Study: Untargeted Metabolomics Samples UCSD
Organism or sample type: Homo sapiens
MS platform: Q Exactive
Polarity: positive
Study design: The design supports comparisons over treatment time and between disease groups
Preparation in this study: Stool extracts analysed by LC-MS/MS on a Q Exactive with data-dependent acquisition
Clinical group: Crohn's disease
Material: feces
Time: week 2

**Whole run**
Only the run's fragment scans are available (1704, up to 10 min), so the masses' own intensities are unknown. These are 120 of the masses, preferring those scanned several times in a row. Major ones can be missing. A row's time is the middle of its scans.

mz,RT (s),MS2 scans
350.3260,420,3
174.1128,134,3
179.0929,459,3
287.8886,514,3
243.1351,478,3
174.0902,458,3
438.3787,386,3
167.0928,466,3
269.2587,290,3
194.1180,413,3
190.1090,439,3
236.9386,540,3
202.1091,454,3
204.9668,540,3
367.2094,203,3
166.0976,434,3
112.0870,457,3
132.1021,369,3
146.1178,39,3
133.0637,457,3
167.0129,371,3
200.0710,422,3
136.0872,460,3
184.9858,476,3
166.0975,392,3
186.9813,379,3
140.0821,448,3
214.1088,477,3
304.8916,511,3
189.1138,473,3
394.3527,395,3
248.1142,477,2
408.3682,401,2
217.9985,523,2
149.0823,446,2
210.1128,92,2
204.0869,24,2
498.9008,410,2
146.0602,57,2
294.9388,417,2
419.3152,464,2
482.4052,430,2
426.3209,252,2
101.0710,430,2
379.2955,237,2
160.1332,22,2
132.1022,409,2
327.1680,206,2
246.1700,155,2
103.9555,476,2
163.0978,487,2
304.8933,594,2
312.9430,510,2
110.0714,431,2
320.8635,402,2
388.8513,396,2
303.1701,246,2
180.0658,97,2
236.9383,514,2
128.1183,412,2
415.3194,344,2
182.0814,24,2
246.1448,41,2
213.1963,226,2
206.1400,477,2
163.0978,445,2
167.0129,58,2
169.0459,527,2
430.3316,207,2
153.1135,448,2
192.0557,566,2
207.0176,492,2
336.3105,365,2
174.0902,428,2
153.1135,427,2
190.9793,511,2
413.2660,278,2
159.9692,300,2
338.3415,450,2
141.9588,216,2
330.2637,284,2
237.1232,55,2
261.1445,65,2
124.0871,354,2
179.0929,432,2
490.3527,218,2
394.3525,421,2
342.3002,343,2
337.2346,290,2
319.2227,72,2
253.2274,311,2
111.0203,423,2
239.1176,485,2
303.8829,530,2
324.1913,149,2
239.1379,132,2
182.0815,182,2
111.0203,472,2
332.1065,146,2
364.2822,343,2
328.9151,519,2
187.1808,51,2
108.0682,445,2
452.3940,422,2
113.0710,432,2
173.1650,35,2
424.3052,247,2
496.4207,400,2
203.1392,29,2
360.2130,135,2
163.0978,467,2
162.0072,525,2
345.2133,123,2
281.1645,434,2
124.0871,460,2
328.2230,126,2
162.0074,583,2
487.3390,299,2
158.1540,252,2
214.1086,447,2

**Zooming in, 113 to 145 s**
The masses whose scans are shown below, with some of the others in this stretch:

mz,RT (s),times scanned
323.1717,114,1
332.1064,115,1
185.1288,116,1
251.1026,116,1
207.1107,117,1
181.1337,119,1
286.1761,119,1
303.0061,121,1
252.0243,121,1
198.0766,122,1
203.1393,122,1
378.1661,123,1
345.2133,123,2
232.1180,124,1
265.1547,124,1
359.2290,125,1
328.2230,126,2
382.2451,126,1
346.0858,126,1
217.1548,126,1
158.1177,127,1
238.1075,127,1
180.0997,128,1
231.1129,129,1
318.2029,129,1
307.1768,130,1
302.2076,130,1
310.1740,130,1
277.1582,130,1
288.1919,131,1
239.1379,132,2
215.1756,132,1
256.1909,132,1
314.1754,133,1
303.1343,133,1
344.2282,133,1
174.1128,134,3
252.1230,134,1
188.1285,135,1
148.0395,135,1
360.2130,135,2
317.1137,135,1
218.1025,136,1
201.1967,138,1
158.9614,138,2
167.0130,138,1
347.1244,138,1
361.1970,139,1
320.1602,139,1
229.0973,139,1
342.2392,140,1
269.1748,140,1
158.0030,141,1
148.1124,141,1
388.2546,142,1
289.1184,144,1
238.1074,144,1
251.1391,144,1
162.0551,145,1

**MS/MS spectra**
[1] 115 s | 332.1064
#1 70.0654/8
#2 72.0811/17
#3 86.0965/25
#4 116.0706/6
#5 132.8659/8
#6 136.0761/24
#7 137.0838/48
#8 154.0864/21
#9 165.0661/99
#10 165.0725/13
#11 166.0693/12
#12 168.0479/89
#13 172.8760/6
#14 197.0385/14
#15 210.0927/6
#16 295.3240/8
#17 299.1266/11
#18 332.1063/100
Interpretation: C16H18N3O3S+; most likely C16H17N3O3S as [M+H]+. No structure assigned. Class: Benzimidazoles.
Annotated peaks: 70.0654: C4H8N+ | 72.0811: C4H10N+ | 86.0965: C5H12N+ | 116.0706: C5H10NO2+ | 136.0761: C8H10NO+ (loss of C8H8N2O2S) | 137.0838: C8H11NO+• | 154.0864: C8H12NO2+ (loss of C8H6N2OS) | 165.0661: C8H9N2O2+ (loss of C8H9NOS) | 165.0725: C10H13S+ (loss of C6H5N3O3) | 168.0479: C8H10NOS+ (loss of C8H8N2O2) | 197.0385: C8H9N2O2S+ (loss of C8H9NO) | 299.1266: C16H17N3O3+• | 332.1063: precursor
Chance of each structure for C16H17N3O3S [M+H]+: COc1ccc2nc(SCc3[nH]cc(C)c(=O)c3C)[nH]c2c1O (in silico), p=11% | none of these, p=89%

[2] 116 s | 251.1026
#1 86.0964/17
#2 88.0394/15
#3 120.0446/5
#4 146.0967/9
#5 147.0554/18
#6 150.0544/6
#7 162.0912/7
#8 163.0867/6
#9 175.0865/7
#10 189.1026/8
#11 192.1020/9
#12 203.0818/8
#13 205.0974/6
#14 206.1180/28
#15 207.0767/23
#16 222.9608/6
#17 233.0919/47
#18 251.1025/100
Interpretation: Ion formula C12H15N2O4+; adduct and structure open.
Annotated peaks: 88.0394: C3H6NO2+ (loss of C9H9NO2) | 120.0446: C7H6NO+ (loss of C5H9NO3) | 146.0967: C10H12N+ (loss of C2H3NO4) | 147.0554: C8H7N2O+ (loss of C4H8O3) | 150.0544: C8H8NO2+ (loss of C4H7NO2) | 162.0912: C10H12NO+ (loss of C2H3NO3) | 163.0867: C9H11N2O+ (loss of C3H4O3) | 175.0865: C10H11N2O+ (loss of C2H4O3) | 189.1026: C11H13N2O+ (loss of CH2O3) | 192.1020: C11H14NO2+ (loss of CHNO2) | 203.0818: C11H11N2O2+ (loss of CH4O2) | 205.0974: C11H13N2O2+ (loss of CH2O2) | 207.0767: C10H11N2O3+ (loss of C2H4O) | 233.0919: C12H13N2O3+ (loss of H2O) | 251.1025: precursor

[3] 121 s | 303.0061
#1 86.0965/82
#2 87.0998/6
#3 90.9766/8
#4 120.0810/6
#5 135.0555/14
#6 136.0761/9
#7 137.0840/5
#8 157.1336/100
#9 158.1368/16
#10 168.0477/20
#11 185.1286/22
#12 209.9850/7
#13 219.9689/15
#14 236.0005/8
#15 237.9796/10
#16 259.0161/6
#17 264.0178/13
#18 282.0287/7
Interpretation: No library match. No formula scored well. Small ions: 86.0965 C5H12N+. Commonly read as 86.0965 (leucine or isoleucine immonium), though other structures fit.

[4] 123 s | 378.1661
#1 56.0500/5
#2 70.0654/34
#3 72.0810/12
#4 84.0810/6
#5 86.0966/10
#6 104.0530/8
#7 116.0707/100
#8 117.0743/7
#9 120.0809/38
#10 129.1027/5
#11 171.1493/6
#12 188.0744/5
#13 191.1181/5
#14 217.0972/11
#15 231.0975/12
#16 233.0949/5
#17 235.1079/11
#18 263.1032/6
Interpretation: Likely Phe-Asp-Pro, NC(Cc1ccccc1)C(=O)NC(CC(=O)O)C(=O)N1CCCC1C(=O)O or a close isomer (C18H23N3O6, [M+H]+). Class: Carboxylic acids and derivatives.
Annotated peaks: 56.0500: C3H6N+ | 70.0654: C4H8N+ | 72.0810: C4H10N+ | 84.0810: C5H10N+ | 86.0966: C5H12N+ | 116.0707: C5H10NO2+ | 120.0809: C8H10N+ | 129.1027: C6H13N2O+ | 171.1493: C9H19N2O+ | 191.1181: C11H15N2O+ (loss of C7H9NO5) | 217.0972: C12H13N2O2+ (loss of C6H11NO4) | 231.0975: C9H15N2O5+ (loss of C9H9NO) | 235.1079: C12H15N2O3+ (loss of C6H9NO3) | 263.1032: C13H15N2O4+ (loss of C5H9NO2)

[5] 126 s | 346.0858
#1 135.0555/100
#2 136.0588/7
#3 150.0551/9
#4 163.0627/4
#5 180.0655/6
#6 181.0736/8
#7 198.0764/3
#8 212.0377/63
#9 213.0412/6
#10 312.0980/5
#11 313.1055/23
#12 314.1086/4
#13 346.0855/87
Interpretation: C16H16N3O4S+; most likely C16H15N3O4S as [M+H]+. No structure assigned. Class: Benzimidazoles.
Annotated peaks: 135.0555: C7H7N2O+ | 150.0551: C8H8NO2+ (loss of C8H8N2O2S) | 180.0655: C9H10NO3+ (loss of C7H6N2OS) | 212.0377: C9H10NO3S+ (loss of C7H6N2O) | 312.0980: C16H14N3O4+ (loss of H2S) | 313.1055: C16H15N3O4+• | 346.0855: precursor
Chance of each structure for C16H15N3O4S [M+H]+: COc1c(C(=O)O)cnc(CSc2nc3ccc(O)cc3[nH]2)c1C (in silico), p=19% | none of these, p=81%

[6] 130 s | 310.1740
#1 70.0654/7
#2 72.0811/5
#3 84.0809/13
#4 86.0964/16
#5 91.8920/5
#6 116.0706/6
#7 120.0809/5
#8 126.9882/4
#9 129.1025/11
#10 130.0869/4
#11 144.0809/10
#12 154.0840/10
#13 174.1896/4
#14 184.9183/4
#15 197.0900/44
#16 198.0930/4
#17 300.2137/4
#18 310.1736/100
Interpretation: C13H25N3NaO4+; most likely C13H25N3O4 as [M+Na]+. No structure assigned. A better scan would help confirm this.
Annotated peaks: 70.0654: C4H8N+ | 72.0811: C4H10N+ | 84.0809: C5H10N+ | 86.0964: C5H12N+ | 116.0706: C5H10NO2+ (loss of C8H15N2NaO2) | 120.0809: C8H10N+ | 129.1025: C6H13N2O+ (loss of C7H12NNaO3) | 130.0869: C6H12NO2+ (loss of C7H13N2NaO2) | 144.0809: C10H10N+ | 154.0840: C6H13NNaO2+ (loss of C7H12N2O2) | 197.0900: C7H14N2NaO3+ (loss of C6H11NO) | 310.1736: precursor

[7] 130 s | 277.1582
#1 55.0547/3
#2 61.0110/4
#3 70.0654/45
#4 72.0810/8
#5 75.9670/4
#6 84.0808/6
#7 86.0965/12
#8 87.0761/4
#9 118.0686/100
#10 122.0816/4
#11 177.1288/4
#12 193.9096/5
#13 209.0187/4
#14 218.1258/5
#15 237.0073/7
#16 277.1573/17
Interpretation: C12H25N2O3S+; most likely C12H24N2O3S as [M+H]+. No structure assigned. Class: Carboxylic acids and derivatives.
Annotated peaks: 61.0110: C2H5S+ | 70.0654: C4H8N+ | 72.0810: C4H10N+ | 84.0808: C5H10N+ (loss of C7H15NO3S) | 86.0965: C5H12N+ (loss of C7H13NO3S) | 118.0686: C5H12NS+ (loss of C7H13NO3) | 122.0816: C4H12NO3+ (loss of C8H13NS) | 277.1573: precursor

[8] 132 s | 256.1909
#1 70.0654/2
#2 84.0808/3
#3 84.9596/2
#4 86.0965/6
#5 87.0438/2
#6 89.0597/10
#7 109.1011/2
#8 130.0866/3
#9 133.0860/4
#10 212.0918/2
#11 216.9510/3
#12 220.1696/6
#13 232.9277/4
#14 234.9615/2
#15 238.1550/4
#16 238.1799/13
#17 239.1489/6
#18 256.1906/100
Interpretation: C14H26NO3+; most likely C14H25NO3 as [M+H]+. No structure assigned.
Annotated peaks: 70.0654: C4H8N+ (loss of C10H18O3) | 84.0808: C5H10N+ (loss of C9H16O3) | 86.0965: C5H12N+ (loss of C9H14O3) | 87.0438: C4H7O2+ (loss of C10H19NO) | 109.1011: C8H13+ (loss of C6H13NO3) | 130.0866: C6H12NO2+ (loss of C8H14O) | 220.1696: C14H22NO+ (loss of 2 H2O) | 238.1799: C14H24NO2+ (loss of H2O) | 256.1906: precursor
Chance of each structure for C14H25NO3 [M+H]+: O=C(O)CCCCCCCC(=O)N1CCCCC1 (in silico), p=7% | CCCCCC(O)C=CCN1CCCC1C(=O)O, p=4% | none of these, p=89%

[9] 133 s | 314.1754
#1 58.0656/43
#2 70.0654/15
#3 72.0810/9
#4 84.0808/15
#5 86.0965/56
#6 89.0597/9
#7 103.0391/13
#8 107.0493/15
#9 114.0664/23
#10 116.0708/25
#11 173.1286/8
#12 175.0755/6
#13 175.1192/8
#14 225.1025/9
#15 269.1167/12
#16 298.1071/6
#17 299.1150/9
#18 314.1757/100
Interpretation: Best ion formula, uncertain: C19H24NO3+.
Annotated peaks: 58.0656: C3H8N+ | 70.0654: C4H8N+ | 72.0810: C4H10N+ | 84.0808: C5H10N+ | 86.0965: C5H12N+ | 103.0391: C4H7O3+ | 107.0493: C7H7O+ | 116.0708: C5H10NO2+ (loss of C14H14O) | 175.0755: C11H11O2+ (loss of C8H13NO) | 269.1167: C17H17O3+ (loss of C2H7N) | 314.1757: precursor

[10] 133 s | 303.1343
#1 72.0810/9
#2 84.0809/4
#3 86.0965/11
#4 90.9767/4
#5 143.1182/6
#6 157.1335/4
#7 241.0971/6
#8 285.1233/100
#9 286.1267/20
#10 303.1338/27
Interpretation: Tentatively Aspergillspin B, OCC(O)C(O)CC(O)c1nccc2c1[nH]c1ccccc12 (C16H18N2O4, [M+H]+).
Annotated peaks: 72.0810: C4H10N+ | 86.0965: C5H12N+ | 241.0971: C14H13N2O2+ (loss of C2H6O2) | 285.1233: C16H17N2O3+ (loss of H2O) | 303.1338: precursor
Chance of each structure for C16H18N2O4 [M+H]+: Aspergillspin B, OCC(O)C(O)CC(O)c1nccc2c1[nH]c1ccccc12, p=59% | none of these, p=41%

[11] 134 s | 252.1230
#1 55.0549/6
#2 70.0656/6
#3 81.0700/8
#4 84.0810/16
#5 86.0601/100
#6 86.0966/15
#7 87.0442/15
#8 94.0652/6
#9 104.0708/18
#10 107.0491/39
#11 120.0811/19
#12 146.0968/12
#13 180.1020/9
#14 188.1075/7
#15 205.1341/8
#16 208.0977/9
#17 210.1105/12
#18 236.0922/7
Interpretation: C13H18NO4+; most likely C13H17NO4 as [M+H]+. No structure assigned.
Annotated peaks: 55.0549: C4H7+ (loss of C9H11NO4) | 70.0656: C4H8N+ (loss of C9H10O4) | 81.0700: C6H9+ (loss of C7H9NO4) | 84.0810: C5H10N+ (loss of C8H8O4) | 86.0601: C4H8NO+ (loss of C9H10O3) | 86.0966: C5H12N+ (loss of C8H6O4) | 87.0442: C4H7O2+ (loss of C9H11NO2) | 94.0652: C6H8N+ (loss of C7H10O4) | 104.0708: C4H10NO2+ (loss of C9H8O2) | 107.0491: C7H7O+ (loss of C6H11NO3) | 120.0811: C8H10N+ (loss of C5H8O4) | 146.0968: C10H12N+ (loss of C3H6O4) | 180.1020: C10H14NO2+ (loss of C3H4O2) | 188.1075: C12H14NO+ (loss of CH2O2 + H2O) | 208.0977: C11H14NO3+ (loss of C2H4O) | 236.0922: C12H14NO4+ (loss of CH4)
Chance of each structure for C13H17NO4 [M+H]+: O=C(O)CCCNC(=O)CCc1ccc(O)cc1 (in silico), p=18% | none of these, p=82%

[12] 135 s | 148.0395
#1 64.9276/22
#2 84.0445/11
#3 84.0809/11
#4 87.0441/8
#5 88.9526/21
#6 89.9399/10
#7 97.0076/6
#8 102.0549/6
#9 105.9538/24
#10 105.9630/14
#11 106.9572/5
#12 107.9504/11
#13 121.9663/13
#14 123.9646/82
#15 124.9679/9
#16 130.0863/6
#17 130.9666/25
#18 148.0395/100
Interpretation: Best ion formula, uncertain: C8H6NO2+. This spectrum alone may not be enough to confirm it. Much of the strong signal is not assigned to this ion.

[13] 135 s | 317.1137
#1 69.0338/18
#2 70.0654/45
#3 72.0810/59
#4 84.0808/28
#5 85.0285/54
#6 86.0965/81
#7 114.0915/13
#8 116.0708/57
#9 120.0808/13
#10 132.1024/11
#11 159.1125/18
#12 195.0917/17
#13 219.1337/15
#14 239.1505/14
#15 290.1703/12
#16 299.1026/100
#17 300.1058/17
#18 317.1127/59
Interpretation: Ion C16H17N2O5+; neutral C16H16N2O5, RDBE 10; structure open.
Annotated peaks: 69.0338: C4H5O+ | 70.0654: C4H8N+ | 72.0810: C4H10N+ | 84.0808: C5H10N+ | 85.0285: C4H5O2+ | 114.0915: C6H12NO+ | 116.0708: C5H10NO2+ | 120.0808: C8H10N+ (loss of C8H7NO5) | 195.0917: C13H11N2+ (loss of C3H6O5) | 299.1026: C16H15N2O4+ (loss of H2O) | 317.1127: precursor

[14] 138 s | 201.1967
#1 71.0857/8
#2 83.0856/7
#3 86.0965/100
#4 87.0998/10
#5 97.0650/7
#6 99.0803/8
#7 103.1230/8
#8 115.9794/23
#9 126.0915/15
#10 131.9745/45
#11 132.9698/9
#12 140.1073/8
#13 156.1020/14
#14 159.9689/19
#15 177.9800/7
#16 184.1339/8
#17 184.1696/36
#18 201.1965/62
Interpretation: C11H25N2O+; most likely C11H24N2O as [M+H]+. No structure assigned. Class: Carboximidic acids and derivatives. A better scan would help confirm this.
Annotated peaks: 71.0857: C5H11+ (loss of C6H14N2O) | 83.0856: C6H11+ (loss of C5H14N2O) | 86.0965: C5H12N+ (loss of C6H13NO) | 97.0650: C6H9O+ | 99.0803: C6H11O+ (loss of C5H14N2) | 103.1230: C5H15N2+ (loss of C6H10O) | 184.1696: C11H22NO+ (loss of NH3) | 201.1965: precursor
Chance of each structure for C11H24N2O [M+H]+: N-(5-aminopentyl)-4-methylpentanamide, CC(C)CCC(=O)NCCCCCN (in silico), p=10% | N-(5-aminopentyl)hexanamide, CCCCCC(=O)NCCCCCN (in silico), p=4% | none of these, p=86%

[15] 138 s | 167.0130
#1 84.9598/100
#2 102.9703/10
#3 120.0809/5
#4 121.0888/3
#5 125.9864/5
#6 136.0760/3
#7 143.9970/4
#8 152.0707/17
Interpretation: Reads as inorganic or metal-containing ion.

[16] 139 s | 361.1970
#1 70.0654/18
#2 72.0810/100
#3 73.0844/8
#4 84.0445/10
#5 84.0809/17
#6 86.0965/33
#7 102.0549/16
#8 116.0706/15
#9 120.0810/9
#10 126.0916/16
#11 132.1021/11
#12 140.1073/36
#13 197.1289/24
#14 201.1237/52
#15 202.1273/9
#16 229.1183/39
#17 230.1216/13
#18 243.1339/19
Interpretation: Best ion formula, uncertain: C16H29N2O7+.
Annotated peaks: 70.0654: C4H8N+ | 72.0810: C4H10N+ | 84.0445: C4H6NO+ | 84.0809: C5H10N+ | 86.0965: C5H12N+ | 102.0549: C4H8NO2+ | 116.0706: C5H10NO2+ | 120.0810: C8H10N+ | 126.0916: C7H12NO+ | 132.1021: C6H14NO2+ | 140.1073: C8H14NO+ | 197.1289: C10H17N2O2+ (loss of C6H12O5) | 201.1237: C9H17N2O3+ (loss of C7H12O4) | 229.1183: C10H17N2O4+ (loss of C6H12O3) | 243.1339: C11H19N2O4+ (loss of C5H10O3)
Chance of each structure for C16H28N2O7 [M+H]+: COC(=O)CCC(NC(=O)OC(C)(C)C)C(=O)NC(C(=O)O)C(C)C (in silico), p=10% | none of these, p=90%

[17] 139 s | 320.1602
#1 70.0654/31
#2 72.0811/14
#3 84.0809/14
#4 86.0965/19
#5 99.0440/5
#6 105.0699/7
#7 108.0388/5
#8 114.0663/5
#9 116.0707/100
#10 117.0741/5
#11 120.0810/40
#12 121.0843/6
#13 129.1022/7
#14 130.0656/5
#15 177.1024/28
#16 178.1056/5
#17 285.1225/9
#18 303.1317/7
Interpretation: Ion formula C16H22N3O4+; adduct and structure open. Class: Carboxylic acids and derivatives.
Annotated peaks: 70.0654: C4H8N+ | 72.0811: C4H10N+ | 84.0809: C5H10N+ | 86.0965: C5H12N+ | 99.0440: C5H7O2+ | 105.0699: C8H9+ | 114.0663: C4H8N3O+ | 116.0707: C5H10NO2+ | 120.0810: C8H10N+ | 129.1022: C6H13N2O+ (loss of C10H9NO3) | 130.0656: C9H8N+ (loss of C7H14N2O4) | 177.1024: C10H13N2O+ (loss of C6H9NO3)

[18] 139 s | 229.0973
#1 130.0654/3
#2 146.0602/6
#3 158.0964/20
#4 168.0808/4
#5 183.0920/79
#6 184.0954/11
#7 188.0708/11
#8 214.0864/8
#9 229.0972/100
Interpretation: Tentatively CC1=NC(C(=O)O)Cc2c1[nH]c1ccccc21 (C13H12N2O2, [M+H]+).
Annotated peaks: 130.0654: C9H8N+ (loss of C4H5NO2) | 146.0602: C9H8NO+ (loss of C4H5NO) | 158.0964: C11H12N+ (loss of C2HNO2) | 168.0808: C12H10N+ (loss of CH3NO2) | 183.0920: C12H11N2+ (loss of CH2O2) | 188.0708: C11H10NO2+ (loss of C2H3N) | 229.0972: precursor
Chance of each structure for C13H12N2O2 [M+H]+: CC1=NC(C(=O)O)Cc2c1[nH]c1ccccc21, p=56% | none of these, p=44%

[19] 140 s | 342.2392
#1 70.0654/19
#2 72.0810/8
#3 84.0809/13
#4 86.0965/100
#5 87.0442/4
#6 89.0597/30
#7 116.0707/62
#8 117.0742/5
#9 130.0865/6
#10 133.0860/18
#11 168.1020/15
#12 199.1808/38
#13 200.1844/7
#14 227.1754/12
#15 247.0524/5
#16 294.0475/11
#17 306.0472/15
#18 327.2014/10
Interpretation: C17H32N3O4+; most likely C17H31N3O4 as [M+H]+. No structure assigned.
Annotated peaks: 70.0654: C4H8N+ | 72.0810: C4H10N+ | 84.0809: C5H10N+ | 86.0965: C5H12N+ | 87.0442: C4H7O2+ | 116.0707: C5H10NO2+ | 130.0865: C6H12NO2+ | 168.1020: C9H14NO2+ (loss of C8H18N2O2) | 199.1808: C11H23N2O+ (loss of C6H9NO3) | 227.1754: C12H23N2O2+ (loss of C5H9NO2)
Chance of each structure for C17H31N3O4 [M+H]+: Ile-Ile-Pro, CCC(C)C(N)C(=O)NC(C(=O)N1CCCC1C(=O)O)C(C)CC, p=6% | Ile-Leu-Pro, CCC(C)C(N)C(=O)NC(CC(C)C)C(=O)N1CCCC1C(=O)O, p=3% | Leu-Ile-Pro, CCC(C)C(NC(=O)C(N)CC(C)C)C(=O)N1CCCC1C(=O)O, p=3% | none of these, p=88%

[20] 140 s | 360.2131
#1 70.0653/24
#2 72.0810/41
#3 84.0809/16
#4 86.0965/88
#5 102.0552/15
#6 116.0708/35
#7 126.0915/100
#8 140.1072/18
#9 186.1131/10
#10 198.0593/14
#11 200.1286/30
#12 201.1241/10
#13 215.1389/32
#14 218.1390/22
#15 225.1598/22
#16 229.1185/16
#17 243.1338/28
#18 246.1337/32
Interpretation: Best ion formula, uncertain: C16H30N3O6+.
Annotated peaks: 70.0653: C4H8N+ | 72.0810: C4H10N+ | 84.0809: C5H10N+ | 86.0965: C5H12N+ | 102.0552: C4H8NO2+ | 116.0708: C5H10NO2+ | 126.0915: C7H12NO+ | 140.1072: C8H14NO+ | 186.1131: C9H16NO3+ (loss of C7H14N2O3) | 200.1286: C10H18NO3+ (loss of C6H12N2O3) | 201.1241: C9H17N2O3+ (loss of C7H13NO3) | 215.1389: C10H19N2O3+ (loss of C6H11NO3) | 218.1390: C10H20NO4+ (loss of C6H10N2O2) | 225.1598: C12H21N2O2+ (loss of C4H9NO4) | 229.1185: C10H17N2O4+ (loss of C6H13NO2) | 243.1338: C11H19N2O4+ (loss of C5H11NO2) | 246.1337: C11H20NO5+ (loss of C5H10N2O)
Chance of each structure for C16H29N3O6 [M+H]+: Leu-Glu-Val, CC(C)CC(N)C(=O)NC(CCC(=O)O)C(=O)NC(C(=O)O)C(C)C, p=14% | Ile-Glu-Val, CCC(C)C(N)C(=O)NC(CCC(=O)O)C(=O)NC(C(=O)O)C(C)C, p=11% | Glu-Ile-Val, CCC(C)C(NC(=O)C(N)CCC(=O)O)C(=O)NC(C(=O)O)C(C)C, p=6% | Val-Glu-Ile, CCC(C)C(NC(=O)C(CCC(=O)O)NC(=O)C(N)C(C)C)C(=O)O, p=5% | none of these, p=64%

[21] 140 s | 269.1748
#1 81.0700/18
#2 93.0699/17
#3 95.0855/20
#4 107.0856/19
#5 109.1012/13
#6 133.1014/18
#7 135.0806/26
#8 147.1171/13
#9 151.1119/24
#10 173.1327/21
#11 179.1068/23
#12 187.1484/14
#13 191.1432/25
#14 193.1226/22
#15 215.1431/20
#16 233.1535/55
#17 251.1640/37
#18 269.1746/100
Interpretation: C15H25O4+; most likely C15H24O4 as [M+H]+. No structure assigned.
Annotated peaks: 81.0700: C6H9+ (loss of C9H16O4) | 93.0699: C7H9+ (loss of C8H16O4) | 95.0855: C7H11+ (loss of C8H14O4) | 107.0856: C8H11+ (loss of C7H14O4) | 109.1012: C8H13+ (loss of C7H12O4) | 133.1014: C10H13+ (loss of C5H12O4) | 135.0806: C9H11O+ (loss of C6H14O3) | 147.1171: C11H15+ (loss of C4H10O4) | 151.1119: C10H15O+ (loss of C5H10O3) | 173.1327: C13H17+ | 179.1068: C11H15O2+ (loss of C4H10O2) | 187.1484: C14H19+ | 191.1432: C13H19O+ (loss of C2H6O3) | 193.1226: C12H17O2+ (loss of C3H8O2) | 215.1431: C15H19O+ (loss of 3 H2O) | 233.1535: C15H21O2+ (loss of 2 H2O) | 251.1640: C15H23O3+ (loss of H2O) | 269.1746: precursor
Chance of each structure for C15H24O4 [M+H]+: Deoxydihydro-artemisinin, CC1CCC2C(C)C(O)OC3OC4(C)CCC1C32O4, p=10% | CC1CCC2C(C)COC3OC4(C)CCC1C32OO4, p=3% | none of these, p=87%

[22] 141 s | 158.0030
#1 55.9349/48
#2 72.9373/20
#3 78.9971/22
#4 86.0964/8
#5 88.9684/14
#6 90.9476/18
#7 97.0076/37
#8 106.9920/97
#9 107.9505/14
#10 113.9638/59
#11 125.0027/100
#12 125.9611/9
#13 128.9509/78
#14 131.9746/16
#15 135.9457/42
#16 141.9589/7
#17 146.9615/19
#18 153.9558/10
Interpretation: Reads as iron adduct ion (FeC5H10O2+). A better scan would help confirm this.

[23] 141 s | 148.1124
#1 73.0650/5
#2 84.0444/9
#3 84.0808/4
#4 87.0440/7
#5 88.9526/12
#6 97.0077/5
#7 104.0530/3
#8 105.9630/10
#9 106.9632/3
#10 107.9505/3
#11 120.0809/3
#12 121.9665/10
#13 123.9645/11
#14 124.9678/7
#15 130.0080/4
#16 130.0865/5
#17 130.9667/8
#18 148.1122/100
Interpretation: Best ion formula, uncertain: C10H14N+. This ion alone may not settle the call.

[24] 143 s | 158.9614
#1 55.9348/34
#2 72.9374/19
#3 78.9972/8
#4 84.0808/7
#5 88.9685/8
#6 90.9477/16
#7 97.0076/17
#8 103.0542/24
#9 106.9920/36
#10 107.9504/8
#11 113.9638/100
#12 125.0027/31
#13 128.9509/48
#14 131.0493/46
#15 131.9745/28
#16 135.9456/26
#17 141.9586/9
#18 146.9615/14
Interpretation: Reads as salt cluster ion.

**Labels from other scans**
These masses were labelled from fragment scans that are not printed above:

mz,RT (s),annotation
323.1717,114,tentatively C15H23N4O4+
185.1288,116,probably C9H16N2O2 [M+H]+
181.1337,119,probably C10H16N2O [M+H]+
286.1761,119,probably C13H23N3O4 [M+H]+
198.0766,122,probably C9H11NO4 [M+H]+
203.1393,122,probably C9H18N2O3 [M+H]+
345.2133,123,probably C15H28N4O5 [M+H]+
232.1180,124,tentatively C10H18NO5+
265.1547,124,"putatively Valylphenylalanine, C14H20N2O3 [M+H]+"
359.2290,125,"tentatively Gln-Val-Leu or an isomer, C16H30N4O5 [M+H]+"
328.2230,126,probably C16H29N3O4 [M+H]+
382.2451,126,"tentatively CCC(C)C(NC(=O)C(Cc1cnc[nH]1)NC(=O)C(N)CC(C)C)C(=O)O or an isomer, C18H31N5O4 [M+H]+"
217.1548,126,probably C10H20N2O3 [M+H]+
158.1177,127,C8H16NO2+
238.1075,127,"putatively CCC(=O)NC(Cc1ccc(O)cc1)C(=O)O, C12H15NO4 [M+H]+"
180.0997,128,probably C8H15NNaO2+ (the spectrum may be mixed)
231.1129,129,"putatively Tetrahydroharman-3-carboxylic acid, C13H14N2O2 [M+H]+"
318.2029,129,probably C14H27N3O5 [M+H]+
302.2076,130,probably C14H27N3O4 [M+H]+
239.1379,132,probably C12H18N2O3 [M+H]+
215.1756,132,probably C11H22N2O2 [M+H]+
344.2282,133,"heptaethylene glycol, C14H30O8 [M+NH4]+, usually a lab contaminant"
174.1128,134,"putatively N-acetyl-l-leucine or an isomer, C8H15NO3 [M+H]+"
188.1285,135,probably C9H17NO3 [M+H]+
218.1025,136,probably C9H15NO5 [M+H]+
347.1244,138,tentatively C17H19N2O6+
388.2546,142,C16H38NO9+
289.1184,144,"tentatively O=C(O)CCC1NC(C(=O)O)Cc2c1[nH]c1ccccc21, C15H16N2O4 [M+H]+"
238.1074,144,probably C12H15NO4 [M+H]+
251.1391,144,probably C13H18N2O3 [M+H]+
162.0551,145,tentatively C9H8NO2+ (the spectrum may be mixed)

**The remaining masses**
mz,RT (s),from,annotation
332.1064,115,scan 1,probably C16H17N3O3S [M+H]+
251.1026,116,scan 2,C12H15N2O4+
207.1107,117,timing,probably [M+Na]+ of the molecule that gives 185.1288 (C9H16N2O2)
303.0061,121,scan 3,unknown
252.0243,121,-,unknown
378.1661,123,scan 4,"likely Phe-Asp-Pro or an isomer, C18H23N3O6 [M+H]+"
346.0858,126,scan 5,probably C16H15N3O4S [M+H]+
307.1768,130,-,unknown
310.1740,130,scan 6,probably C13H25N3O4 [M+Na]+
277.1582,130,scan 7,probably C12H24N2O3S [M+H]+
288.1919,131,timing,probably [M+H]+ of the molecule that gives 310.1740 (C13H25N3O4)
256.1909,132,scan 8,probably C14H25NO3 [M+H]+
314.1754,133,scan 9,tentatively C19H24NO3+
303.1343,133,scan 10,"tentatively Aspergillspin B, C16H18N2O4 [M+H]+"
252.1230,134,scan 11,probably C13H17NO4 [M+H]+
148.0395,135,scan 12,tentatively C8H6NO2+ (the spectrum may be mixed)
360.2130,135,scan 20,tentatively C16H30N3O6+
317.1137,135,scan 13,C16H17N2O5+
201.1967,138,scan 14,probably C11H24N2O [M+H]+
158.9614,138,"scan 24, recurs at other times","probably a salt cluster ion (perhaps background, or a peak's tail)"
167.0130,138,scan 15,probably an inorganic or metal-containing ion
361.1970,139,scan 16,tentatively C16H29N2O7+
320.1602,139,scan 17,C16H22N3O4+
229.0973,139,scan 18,"tentatively CC1=NC(C(=O)O)Cc2c1[nH]c1ccccc21, C13H12N2O2 [M+H]+"
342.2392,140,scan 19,probably C17H31N3O4 [M+H]+
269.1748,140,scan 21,probably C15H24O4 [M+H]+
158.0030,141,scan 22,probably an iron adduct ion
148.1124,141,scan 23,tentatively C10H14N+

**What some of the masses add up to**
- At 116 s, 2 masses probably come from one molecule, C9H16N2O2: 185.1288 [M+H]+ and 207.1107 [M+Na]+.
- At 130 s, 2 masses probably come from one molecule, C13H25N3O4: 310.1740 [M+Na]+ and 288.1919 [M+H]+.